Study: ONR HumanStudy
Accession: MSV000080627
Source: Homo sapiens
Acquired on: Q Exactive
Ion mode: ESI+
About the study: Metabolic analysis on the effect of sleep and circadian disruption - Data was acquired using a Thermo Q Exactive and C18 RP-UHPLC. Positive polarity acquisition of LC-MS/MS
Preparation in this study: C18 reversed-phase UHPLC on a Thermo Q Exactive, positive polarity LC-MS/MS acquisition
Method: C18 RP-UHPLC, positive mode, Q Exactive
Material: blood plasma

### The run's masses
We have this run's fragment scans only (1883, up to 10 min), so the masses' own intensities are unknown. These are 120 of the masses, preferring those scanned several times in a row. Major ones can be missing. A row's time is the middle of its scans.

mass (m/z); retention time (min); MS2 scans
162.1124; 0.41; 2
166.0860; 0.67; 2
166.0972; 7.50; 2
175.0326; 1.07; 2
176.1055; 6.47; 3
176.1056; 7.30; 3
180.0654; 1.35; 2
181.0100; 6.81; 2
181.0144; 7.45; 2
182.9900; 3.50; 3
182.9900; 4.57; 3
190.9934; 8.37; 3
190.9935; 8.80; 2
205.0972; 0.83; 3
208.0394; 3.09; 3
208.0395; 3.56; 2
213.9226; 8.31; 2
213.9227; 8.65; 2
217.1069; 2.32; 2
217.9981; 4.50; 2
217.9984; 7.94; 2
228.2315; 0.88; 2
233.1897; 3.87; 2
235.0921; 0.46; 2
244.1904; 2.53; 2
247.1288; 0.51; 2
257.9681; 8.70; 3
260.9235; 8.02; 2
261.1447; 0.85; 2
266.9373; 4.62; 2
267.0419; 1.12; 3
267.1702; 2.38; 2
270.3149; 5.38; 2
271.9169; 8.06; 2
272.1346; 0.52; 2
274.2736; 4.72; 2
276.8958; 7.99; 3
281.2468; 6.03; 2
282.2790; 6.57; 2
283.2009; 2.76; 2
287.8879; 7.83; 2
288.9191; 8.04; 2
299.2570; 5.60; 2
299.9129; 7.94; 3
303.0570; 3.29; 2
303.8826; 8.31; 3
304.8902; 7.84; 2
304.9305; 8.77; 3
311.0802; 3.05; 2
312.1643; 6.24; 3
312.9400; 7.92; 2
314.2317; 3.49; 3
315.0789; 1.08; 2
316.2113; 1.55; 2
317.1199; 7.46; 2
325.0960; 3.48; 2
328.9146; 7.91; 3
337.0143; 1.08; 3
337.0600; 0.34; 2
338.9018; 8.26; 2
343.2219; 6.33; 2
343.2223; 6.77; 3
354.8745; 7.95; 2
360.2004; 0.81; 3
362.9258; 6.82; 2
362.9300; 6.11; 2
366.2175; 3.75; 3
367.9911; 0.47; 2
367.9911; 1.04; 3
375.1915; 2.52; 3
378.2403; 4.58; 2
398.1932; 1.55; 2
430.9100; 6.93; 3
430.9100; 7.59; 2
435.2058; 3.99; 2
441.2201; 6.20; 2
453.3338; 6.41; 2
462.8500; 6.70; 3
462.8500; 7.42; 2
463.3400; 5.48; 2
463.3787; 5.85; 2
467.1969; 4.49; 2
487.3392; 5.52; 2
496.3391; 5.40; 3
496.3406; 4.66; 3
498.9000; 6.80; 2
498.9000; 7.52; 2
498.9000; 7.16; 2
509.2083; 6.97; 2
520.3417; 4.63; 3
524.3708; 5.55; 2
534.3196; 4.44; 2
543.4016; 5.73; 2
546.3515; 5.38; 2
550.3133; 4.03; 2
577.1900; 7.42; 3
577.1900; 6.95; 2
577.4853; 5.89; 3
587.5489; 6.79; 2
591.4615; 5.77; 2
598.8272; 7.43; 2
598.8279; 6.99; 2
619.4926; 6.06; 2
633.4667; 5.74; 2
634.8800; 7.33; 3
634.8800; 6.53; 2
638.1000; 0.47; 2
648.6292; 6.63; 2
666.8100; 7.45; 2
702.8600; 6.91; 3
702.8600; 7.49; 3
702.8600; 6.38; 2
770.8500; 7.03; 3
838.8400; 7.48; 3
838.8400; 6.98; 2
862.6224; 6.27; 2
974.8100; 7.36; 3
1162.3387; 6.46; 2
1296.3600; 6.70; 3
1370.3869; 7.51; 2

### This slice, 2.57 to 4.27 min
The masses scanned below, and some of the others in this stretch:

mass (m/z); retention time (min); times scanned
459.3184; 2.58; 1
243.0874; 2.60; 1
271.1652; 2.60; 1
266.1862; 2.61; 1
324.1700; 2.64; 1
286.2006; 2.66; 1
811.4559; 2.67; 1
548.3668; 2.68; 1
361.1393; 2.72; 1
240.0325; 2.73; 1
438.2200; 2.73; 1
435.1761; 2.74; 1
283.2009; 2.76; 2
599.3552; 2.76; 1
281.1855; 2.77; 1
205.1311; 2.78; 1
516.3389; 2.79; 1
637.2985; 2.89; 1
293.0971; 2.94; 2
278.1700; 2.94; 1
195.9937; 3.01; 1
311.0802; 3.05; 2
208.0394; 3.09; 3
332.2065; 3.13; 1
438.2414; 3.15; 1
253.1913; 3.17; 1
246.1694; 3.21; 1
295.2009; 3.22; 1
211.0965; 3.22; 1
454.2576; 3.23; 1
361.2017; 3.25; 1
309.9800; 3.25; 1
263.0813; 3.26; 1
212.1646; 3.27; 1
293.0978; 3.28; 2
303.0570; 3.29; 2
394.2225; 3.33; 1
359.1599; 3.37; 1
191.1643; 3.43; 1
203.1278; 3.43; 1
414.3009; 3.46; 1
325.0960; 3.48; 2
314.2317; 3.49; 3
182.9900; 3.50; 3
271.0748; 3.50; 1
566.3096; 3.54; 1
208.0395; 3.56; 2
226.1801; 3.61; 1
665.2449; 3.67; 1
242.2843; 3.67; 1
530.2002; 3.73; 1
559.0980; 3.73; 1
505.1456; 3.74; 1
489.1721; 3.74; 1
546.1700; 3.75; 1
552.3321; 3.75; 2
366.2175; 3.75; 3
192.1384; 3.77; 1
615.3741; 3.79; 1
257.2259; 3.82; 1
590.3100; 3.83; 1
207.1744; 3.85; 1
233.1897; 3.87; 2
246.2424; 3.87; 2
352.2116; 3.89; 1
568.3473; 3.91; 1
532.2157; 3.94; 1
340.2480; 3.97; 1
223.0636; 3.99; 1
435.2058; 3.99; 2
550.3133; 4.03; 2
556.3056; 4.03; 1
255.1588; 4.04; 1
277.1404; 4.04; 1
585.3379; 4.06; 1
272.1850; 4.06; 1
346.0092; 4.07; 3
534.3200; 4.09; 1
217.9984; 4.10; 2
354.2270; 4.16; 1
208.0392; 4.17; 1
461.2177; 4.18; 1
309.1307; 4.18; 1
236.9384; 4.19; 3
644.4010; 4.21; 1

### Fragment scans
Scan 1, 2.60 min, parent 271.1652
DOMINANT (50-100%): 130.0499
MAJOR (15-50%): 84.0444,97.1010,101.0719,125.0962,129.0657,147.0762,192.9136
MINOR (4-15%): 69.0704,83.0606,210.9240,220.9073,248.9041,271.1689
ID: Likely the lipid FA 8:1 amide of glutamine (C13H22N2O4, [M+H]+).
Peak assignments: 69.0704 C5H9+ | 83.0606 C4H7N2+ | 84.0444 C4H6NO+ | 97.1010 C7H13+ | 101.0719 C4H9N2O+ | 125.0962 C8H13O+ | 129.0657 C5H9N2O2+ | 130.0499 C5H8NO3+ | 147.0762 C5H11N2O3+

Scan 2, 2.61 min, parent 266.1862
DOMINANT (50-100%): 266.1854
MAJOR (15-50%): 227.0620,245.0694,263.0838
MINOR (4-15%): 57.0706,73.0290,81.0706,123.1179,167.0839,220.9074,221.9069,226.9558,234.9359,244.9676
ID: Low-mass fragments fit 81.0706 C6H9+, 73.0290 C3H5O2+, 57.0706 C4H9+. Formula: undetermined. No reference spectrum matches.

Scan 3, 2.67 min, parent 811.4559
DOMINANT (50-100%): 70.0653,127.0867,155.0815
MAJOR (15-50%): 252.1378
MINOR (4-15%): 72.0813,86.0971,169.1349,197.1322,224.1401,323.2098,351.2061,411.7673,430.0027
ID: Tentative composition C37H63N8O12+.
Peak assignments: 70.0653 C4H8N+ | 72.0813 C4H10N+ | 86.0971 C5H12N+ | 127.0867 C6H11N2O+ | 155.0815 C7H11N2O2+ | 197.1322 C15H17+ | 224.1401 C11H18N3O2+ | 252.1378 C17H18NO+ | 351.2061 C22H27N2O2+

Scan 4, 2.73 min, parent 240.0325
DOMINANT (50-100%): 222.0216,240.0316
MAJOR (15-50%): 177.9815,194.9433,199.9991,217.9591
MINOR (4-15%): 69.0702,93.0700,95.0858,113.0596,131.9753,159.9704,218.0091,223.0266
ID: Precursor loses H2O to 222.0216. Low-mass fragments fit 93.0700 C7H9+. Formula: undetermined. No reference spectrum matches.

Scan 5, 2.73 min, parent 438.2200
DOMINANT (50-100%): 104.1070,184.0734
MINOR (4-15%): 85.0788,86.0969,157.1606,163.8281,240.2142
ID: Low-mass fragments fit 104.1070 C5H14NO+, 86.0969 C5H12N+. Commonly read as 104.1070 (choline), though other structures fit. Formula: undetermined. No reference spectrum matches.

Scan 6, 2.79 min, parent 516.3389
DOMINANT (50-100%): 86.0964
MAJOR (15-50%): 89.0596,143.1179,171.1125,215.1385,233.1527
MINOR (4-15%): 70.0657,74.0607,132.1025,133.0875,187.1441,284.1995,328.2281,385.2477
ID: Likely formula C24H45N5O7 ([M+H]+, ion C24H46N5O7+). Class: Carboxylic acids and derivatives.
Peak assignments: 70.0657 C4H8N+ | 74.0607 C3H8NO+ | 86.0964 C5H12N+ | 132.1025 C6H14NO2+ | 143.1179 C7H15N2O+ | 171.1125 C8H15N2O2+ | 187.1441 C9H19N2O2+ | 215.1385 C10H19N2O3+ | 233.1527 C15H21O2+ | 328.2281 C21H30NO2+ | 385.2477 C23H33N2O3+

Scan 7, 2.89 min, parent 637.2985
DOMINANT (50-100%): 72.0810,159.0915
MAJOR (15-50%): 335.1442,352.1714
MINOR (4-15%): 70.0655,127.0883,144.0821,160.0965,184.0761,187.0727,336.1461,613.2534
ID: Tentative composition C32H41N6O8+.
Peak assignments: 70.0655 C4H8N+ | 72.0810 C4H10N+ | 159.0915 C10H11N2+ | 184.0761 C12H10NO+ | 187.0727 C8H7N6+

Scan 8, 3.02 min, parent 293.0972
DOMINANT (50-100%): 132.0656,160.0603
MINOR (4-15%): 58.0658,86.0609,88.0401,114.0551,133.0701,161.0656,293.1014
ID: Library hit: EDTA; C10H16N2O8; [M+H]+; O=C(O)CN(CCN(CC(=O)O)CC(=O)O)CC(=O)O. Compound class: Organic acids and derivatives / Carboxylic acids and derivatives.
Peak assignments: 86.0609 C4H8NO+ | 88.0401 C3H6NO2+ | 114.0551 C5H8NO2+ | 132.0656 C5H10NO3+ | 160.0603 C6H10NO4+

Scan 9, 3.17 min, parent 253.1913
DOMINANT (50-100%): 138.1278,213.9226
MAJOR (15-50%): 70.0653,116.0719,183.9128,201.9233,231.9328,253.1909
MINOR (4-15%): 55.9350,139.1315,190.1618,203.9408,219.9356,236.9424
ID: Low-mass fragments fit 138.1278 C9H16N+, 70.0653 C4H8N+. Commonly read as 70.0653 (proline immonium), though other structures fit. Formula: undetermined. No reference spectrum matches.

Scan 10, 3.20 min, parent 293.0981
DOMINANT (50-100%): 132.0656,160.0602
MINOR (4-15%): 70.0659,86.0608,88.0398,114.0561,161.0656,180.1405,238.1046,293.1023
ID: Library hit: EDTA; C10H16N2O8; [M+H]+; O=C(O)CN(CCN(CC(=O)O)CC(=O)O)CC(=O)O. Compound class: Organic acids and derivatives / Carboxylic acids and derivatives.
Peak assignments: 86.0608 C4H8NO+ | 88.0398 C3H6NO2+ | 132.0656 C5H10NO3+ | 160.0602 C6H10NO4+

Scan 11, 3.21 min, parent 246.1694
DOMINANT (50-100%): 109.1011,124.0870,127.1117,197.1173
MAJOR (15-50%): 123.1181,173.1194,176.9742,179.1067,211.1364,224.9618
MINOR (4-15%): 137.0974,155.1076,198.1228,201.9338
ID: Ion formula C12H24NO4+; adduct and structure open. A better scan would help confirm this.
Peak assignments: 109.1011 C8H13+ | 127.1117 C8H15O+ | 155.1076 C9H15O2+ | 173.1194 C12H15N+• | 179.1067 C11H15O2+ | 197.1173 C11H17O3+

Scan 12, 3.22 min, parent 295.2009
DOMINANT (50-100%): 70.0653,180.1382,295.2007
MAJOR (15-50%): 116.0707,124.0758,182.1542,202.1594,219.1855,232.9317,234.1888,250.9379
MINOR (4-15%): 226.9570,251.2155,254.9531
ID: Low-mass fragments fit 116.0707 C5H10NO2+, 70.0653 C4H8N+. Commonly read as 70.0653 (proline immonium), though other structures fit. Formula: undetermined. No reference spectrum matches.

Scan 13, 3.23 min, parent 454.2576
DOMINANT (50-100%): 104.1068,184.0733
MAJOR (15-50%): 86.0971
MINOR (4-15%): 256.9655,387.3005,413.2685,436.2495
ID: Likely formula C20H40NO8P ([M+H]+, ion C20H41NO8P+). Class: Glycerophospholipids.
Peak assignments: 86.0971 C5H12N+ | 104.1068 C5H14NO+ | 184.0733 C5H15NO4P+

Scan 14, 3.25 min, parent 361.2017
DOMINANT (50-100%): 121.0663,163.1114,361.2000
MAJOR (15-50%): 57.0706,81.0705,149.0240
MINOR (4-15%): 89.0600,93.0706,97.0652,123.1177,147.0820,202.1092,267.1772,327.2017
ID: Ion formula C21H29O5+; adduct and structure open.
Structure candidates for C21H28O5 [M+H]+, most likely first: Cortisone, CC12CCC(=O)C=C1CCC1C2C(=O)CC2(C)C1CCC2(O)C(=O)CO, p=0.12 | aldosterone hemiacetal, CC12CCC(=O)C=C1CCC1C2C2CC3(C(O)O2)C(C(=O)CO)CCC13, p=0.04 | Cinerin ii, CC=CCC1=C(C)C(OC(=O)C2C(C=C(C)C(=O)OC)C2(C)C)CC1=O, p=0.04 | something else, p=0.80
Peak assignments: 57.0706 C4H9+ | 81.0705 C6H9+ | 93.0706 C7H9+ | 97.0652 C6H9O+ | 123.1177 C9H15+ | 149.0240 C8H5O3+ | 163.1114 C11H15O+ | 361.2000 C21H29O5+ precursor

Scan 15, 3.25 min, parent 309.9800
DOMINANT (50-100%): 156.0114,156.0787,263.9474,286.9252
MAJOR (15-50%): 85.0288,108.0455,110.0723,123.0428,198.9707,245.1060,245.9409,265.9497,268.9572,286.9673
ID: Low-mass fragments fit 85.0288 C4H5O2+. Formula: undetermined. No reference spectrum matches.

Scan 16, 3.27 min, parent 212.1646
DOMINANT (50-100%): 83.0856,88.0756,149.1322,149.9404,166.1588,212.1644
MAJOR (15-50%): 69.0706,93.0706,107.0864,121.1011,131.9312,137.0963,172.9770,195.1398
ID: Ion formula C12H22NO2+; adduct and structure open.
Structure candidates for C12H21NO2 [M+H]+, most likely first: azacyclotridecane-2,13-dione, O=C1CCCCCCCCCCC(=O)N1, p=0.10 | something else, p=0.90
Peak assignments: 69.0706 C5H9+ | 83.0856 C6H11+ | 88.0756 C4H10NO+ | 93.0706 C7H9+ | 107.0864 C8H11+ | 121.1011 C9H13+ | 137.0963 C9H13O+ | 149.1322 C11H17+ | 166.1588 C11H20N+ | 212.1644 C12H22NO2+ precursor

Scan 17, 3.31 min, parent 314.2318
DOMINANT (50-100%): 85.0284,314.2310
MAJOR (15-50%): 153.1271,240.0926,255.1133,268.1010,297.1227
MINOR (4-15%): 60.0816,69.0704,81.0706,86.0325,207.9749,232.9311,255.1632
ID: Ion formula C17H32NO4+; adduct and structure open. Class: Fatty Acyls.
Peak assignments: 60.0816 C3H10N+ | 69.0704 C5H9+ | 81.0706 C6H9+ | 85.0284 C4H5O2+ | 153.1271 C10H17O+ | 314.2310 C17H32NO4+ precursor

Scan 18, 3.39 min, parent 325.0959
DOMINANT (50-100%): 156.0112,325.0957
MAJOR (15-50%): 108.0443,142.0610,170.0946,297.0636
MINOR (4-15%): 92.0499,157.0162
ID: Likely formula C13H16N4O4S ([M+H]+, ion C13H17N4O4S+). Class: Benzene and substituted derivatives.
Structure candidates for C13H16N4O4S [M+H]+, most likely first: CCOc1nc(NS(=O)(=O)c2ccc(N)cc2)cc(OC)n1 (in silico), p=0.09 | CCOc1cc(NS(=O)(=O)c2ccc(N)cc2)nc(OC)n1 (in silico), p=0.05 | CCOc1cc(OC)nc(NS(=O)(=O)c2ccc(N)cc2)n1 (in silico), p=0.03 | something else, p=0.83
Peak assignments: 92.0499 C6H6N+ | 108.0443 C6H6NO+ | 142.0610 C5H8N3O2+ | 156.0112 C6H6NO2S+ | 297.0636 C11H13N4O4S+ | 325.0957 C13H17N4O4S+ precursor

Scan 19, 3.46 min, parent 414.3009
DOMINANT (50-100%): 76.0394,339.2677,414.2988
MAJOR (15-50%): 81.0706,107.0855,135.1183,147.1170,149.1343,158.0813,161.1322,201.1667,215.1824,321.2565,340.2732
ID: [M+H-2H2O]+, C26H43NO5, CC(CCC(=O)NCC(=O)O)C1CCC2C3C(O)CC4CC(O)CCC4(C)C3CCC12C, Glycoursodeoxycholic acid [level 2] The spectrum does not separate it from glycodeoxycholic acid (CC(CCC(=O)NCC(=O)O)C1CCC2C3CCC4CC(O)CCC4(C)C3CC(O)C12C). Compound class: Lipids and lipid-like molecules > Steroids and steroid derivatives.
Peak assignments: 76.0394 C2H6NO2+ | 81.0706 C6H9+ | 107.0855 C8H11+ | 147.1170 C11H15+ | 158.0813 C7H12NO3+ | 161.1322 C12H17+ | 321.2565 C24H33+ | 339.2677 C24H35O+ | 414.2988 C26H40NO3+ precursor

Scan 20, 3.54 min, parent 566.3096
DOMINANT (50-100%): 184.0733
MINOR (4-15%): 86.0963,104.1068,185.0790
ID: Low-mass fragments fit 104.1068 C5H14NO+, 86.0963 C5H12N+. Formula: undetermined. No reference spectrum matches.

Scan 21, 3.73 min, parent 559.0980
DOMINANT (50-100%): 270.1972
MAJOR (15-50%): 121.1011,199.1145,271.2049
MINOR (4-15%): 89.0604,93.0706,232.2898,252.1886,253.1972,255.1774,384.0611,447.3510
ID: Low-mass fragments fit 121.1011 C9H13+, 93.0706 C7H9+, 89.0604 C4H9O2+. Formula: undetermined. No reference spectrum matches.

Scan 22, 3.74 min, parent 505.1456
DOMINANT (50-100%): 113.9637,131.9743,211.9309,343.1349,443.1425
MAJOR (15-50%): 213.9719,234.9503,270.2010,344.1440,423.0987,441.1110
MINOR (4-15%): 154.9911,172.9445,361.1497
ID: Candidate ion formulas, none certain: C24H29N2O6S2+ 0.13. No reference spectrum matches.

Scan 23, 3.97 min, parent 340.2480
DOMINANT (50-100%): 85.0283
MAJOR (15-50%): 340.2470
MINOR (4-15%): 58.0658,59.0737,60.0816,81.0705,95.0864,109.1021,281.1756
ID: Lipid: CAR 12:2 (C19H33NO4, [M+H]+).
Peak assignments: 58.0658 C3H8N+ | 60.0816 C3H10N+ | 81.0705 C6H9+ | 85.0283 C4H5O2+ | 95.0864 C7H11+ | 109.1021 C8H13+ | 281.1756 C16H25O4+ | 340.2470 C19H34NO4+ precursor

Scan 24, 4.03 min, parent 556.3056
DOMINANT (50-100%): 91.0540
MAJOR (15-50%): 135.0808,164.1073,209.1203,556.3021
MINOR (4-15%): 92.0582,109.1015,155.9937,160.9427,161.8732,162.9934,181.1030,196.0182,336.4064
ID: Likely formula C35H41NO5 ([M+H]+, ion C35H42NO5+). Class: Benzene and substituted derivatives.
Structure candidates for C35H41NO5 [M+H]+, most likely first: CC(C)(c1ccc(OCC(O)CO)cc1)c1ccc(OCC(O)CN(Cc2ccccc2)Cc2ccccc2)cc1 (in silico), p=0.11 | CC(C)(c1ccc(OCC(O)CNCc2ccccc2)cc1)c1ccc(OCC(O)COCc2ccccc2)cc1 (in silico), p=0.10 | something else, p=0.79
Peak assignments: 91.0540 C7H7+ | 109.1015 C8H13+ | 135.0808 C9H11O+ | 164.1073 C10H14NO+ | 209.1203 C15H15N+• | 556.3021 C35H42NO5+ precursor

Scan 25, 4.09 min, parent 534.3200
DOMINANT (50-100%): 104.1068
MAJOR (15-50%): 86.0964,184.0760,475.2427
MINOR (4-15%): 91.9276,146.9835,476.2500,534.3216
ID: A weak lead: LPC 16:0;O, C24H50NO8P, [M+Na]+.
Peak assignments: 86.0964 C5H12N+ | 104.1068 C5H14NO+ | 146.9835 C4H4O4P+ | 184.0760 C12H10NO+ | 475.2427 C21H41NaO8P+ | 534.3216 C24H50NNaO8P+ precursor

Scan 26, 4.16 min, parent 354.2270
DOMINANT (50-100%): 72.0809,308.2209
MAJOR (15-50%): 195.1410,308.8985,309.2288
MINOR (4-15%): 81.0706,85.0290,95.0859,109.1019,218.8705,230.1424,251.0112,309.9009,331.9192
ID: Tentative composition C19H32NO5+. Another ion of the same compound would help confirm this.
Peak assignments: 81.0706 C6H9+ | 85.0290 C4H5O2+ | 95.0859 C7H11+ | 109.1019 C8H13+ | 308.2209 C18H30NO3+ | 309.2288 C18H31NO3+•

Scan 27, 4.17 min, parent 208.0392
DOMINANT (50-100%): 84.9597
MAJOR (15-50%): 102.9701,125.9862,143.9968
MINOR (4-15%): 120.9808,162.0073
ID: Likely calcium adduct ion: CaC7H10N3O2+.

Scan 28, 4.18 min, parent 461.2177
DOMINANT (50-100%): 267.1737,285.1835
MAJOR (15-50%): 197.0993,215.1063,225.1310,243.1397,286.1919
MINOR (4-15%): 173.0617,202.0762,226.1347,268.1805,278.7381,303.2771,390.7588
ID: Likely formula C25H32O8 ([M+H]+, ion C25H33O8+).
Peak assignments: 215.1063 C14H15O2+ | 267.1737 C19H23O+ | 268.1805 C19H24O+• | 285.1835 C19H25O2+ | 286.1919 C19H26O2+•

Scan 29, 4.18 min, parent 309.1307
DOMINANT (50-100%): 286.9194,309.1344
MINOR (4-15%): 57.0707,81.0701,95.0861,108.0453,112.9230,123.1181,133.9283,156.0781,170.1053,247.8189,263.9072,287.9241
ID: Tentative composition C16H21O6+. The call may need more than this one scan.

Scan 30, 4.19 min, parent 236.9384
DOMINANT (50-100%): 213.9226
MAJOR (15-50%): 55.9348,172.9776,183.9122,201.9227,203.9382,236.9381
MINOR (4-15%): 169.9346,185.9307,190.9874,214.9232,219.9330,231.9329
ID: Reads as inorganic or metal-containing ion.

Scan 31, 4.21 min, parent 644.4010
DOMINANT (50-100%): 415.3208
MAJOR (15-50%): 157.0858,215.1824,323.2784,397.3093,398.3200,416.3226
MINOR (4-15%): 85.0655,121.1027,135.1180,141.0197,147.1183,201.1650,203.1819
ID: Tentative composition C33H58NO11+. Another ion of the same compound would help confirm this.

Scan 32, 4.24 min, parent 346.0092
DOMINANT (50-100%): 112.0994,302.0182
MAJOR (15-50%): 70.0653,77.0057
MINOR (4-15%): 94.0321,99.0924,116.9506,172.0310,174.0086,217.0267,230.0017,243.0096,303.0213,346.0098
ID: Likely iron adduct ion: FeC10H14N2O8+. A better scan would help confirm this.

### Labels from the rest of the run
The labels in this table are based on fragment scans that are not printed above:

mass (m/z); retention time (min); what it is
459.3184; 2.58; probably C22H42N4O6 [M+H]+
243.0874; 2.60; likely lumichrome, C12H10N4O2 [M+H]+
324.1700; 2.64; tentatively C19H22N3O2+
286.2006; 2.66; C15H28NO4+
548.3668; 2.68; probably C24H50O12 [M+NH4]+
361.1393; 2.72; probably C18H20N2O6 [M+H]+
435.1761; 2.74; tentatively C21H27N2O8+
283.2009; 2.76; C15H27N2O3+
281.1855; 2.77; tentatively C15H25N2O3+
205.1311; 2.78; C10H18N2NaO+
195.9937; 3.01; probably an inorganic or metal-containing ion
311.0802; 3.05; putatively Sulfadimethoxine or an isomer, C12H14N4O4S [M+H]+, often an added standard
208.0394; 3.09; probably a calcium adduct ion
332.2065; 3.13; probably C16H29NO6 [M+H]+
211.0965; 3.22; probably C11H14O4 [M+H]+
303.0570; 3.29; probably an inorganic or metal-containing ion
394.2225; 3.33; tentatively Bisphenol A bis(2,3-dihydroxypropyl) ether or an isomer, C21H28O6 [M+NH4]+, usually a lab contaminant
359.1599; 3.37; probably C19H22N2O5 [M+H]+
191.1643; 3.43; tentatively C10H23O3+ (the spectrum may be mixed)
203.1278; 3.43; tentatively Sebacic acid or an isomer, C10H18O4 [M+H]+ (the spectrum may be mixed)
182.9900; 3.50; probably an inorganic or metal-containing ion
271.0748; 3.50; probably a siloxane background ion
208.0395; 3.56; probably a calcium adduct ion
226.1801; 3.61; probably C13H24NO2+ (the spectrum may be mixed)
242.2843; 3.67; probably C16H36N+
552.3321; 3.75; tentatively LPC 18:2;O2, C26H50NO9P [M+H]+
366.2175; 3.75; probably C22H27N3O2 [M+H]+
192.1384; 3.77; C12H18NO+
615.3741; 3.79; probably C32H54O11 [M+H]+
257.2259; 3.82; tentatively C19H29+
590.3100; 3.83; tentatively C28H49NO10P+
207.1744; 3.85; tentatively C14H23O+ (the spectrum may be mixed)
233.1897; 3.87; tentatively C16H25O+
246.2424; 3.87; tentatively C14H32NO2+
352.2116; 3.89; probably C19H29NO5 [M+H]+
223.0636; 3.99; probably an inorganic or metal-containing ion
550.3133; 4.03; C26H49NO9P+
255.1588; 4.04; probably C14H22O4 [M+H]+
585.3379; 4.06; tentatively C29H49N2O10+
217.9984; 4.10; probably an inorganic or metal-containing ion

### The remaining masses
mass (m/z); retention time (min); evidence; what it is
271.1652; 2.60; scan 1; likely FA 8:1 amide of glutamine, C13H22N2O4 [M+H]+
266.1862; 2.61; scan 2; not assigned
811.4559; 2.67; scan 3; tentatively C37H63N8O12+
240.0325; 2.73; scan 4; not assigned
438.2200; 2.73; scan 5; not assigned
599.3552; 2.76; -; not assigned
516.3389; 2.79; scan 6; probably C24H45N5O7 [M+H]+
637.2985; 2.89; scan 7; tentatively C32H41N6O8+
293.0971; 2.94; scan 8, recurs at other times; putatively EDTA, C10H16N2O8 [M+H]+, usually a lab contaminant (perhaps background, or a peak's tail)
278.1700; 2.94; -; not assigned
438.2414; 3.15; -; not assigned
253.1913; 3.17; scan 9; not assigned
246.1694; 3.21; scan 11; probably C12H24NO4+
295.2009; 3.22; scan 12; not assigned
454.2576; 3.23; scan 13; probably C20H40NO8P [M+H]+
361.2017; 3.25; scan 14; C21H29O5+
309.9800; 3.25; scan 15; not assigned
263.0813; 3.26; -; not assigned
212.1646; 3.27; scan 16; C12H22NO2+
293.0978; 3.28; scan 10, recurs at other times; putatively EDTA, C10H16N2O8 [M+H]+, usually a lab contaminant (perhaps background, or a peak's tail)
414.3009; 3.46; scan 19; putatively Glycoursodeoxycholic acid or an isomer, C26H43NO5 [M+H-2H2O]+
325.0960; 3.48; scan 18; probably C13H16N4O4S [M+H]+
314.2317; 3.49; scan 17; C17H32NO4+
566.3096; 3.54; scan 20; not assigned
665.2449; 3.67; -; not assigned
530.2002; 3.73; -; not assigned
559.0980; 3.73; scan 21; not assigned
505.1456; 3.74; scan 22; not assigned
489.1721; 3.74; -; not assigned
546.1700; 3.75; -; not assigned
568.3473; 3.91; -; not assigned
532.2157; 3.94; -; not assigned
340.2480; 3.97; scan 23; CAR 12:2, C19H33NO4 [M+H]+
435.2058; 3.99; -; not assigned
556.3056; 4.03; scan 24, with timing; probably C35H41NO5 [M+H]+, though it may just be [M+2Na-H]+ of the molecule that gives 534.3200 (tentatively LPC 16:0;O)
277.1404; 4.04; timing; probably [M+Na]+ of the molecule that gives 255.1588 (C14H22O4)
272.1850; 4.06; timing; probably [M+NH4]+ of the molecule that gives 255.1588 (C14H22O4)
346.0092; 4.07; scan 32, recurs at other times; probably an iron adduct ion (perhaps background, or a peak's tail)
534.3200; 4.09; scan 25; tentatively LPC 16:0;O, C24H50NO8P [M+Na]+
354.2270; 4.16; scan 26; tentatively C19H32NO5+
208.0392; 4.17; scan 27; probably a calcium adduct ion
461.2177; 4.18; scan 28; probably C25H32O8 [M+H]+
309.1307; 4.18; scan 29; tentatively C16H21O6+
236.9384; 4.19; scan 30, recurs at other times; probably an inorganic or metal-containing ion (perhaps background, or a peak's tail)
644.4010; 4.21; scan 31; tentatively C33H58NO11+

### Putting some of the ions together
- At 4.04 min, 3 masses probably come from one molecule, C14H22O4: 255.1588 [M+H]+, 277.1404 [M+Na]+ and 272.1850 [M+NH4]+.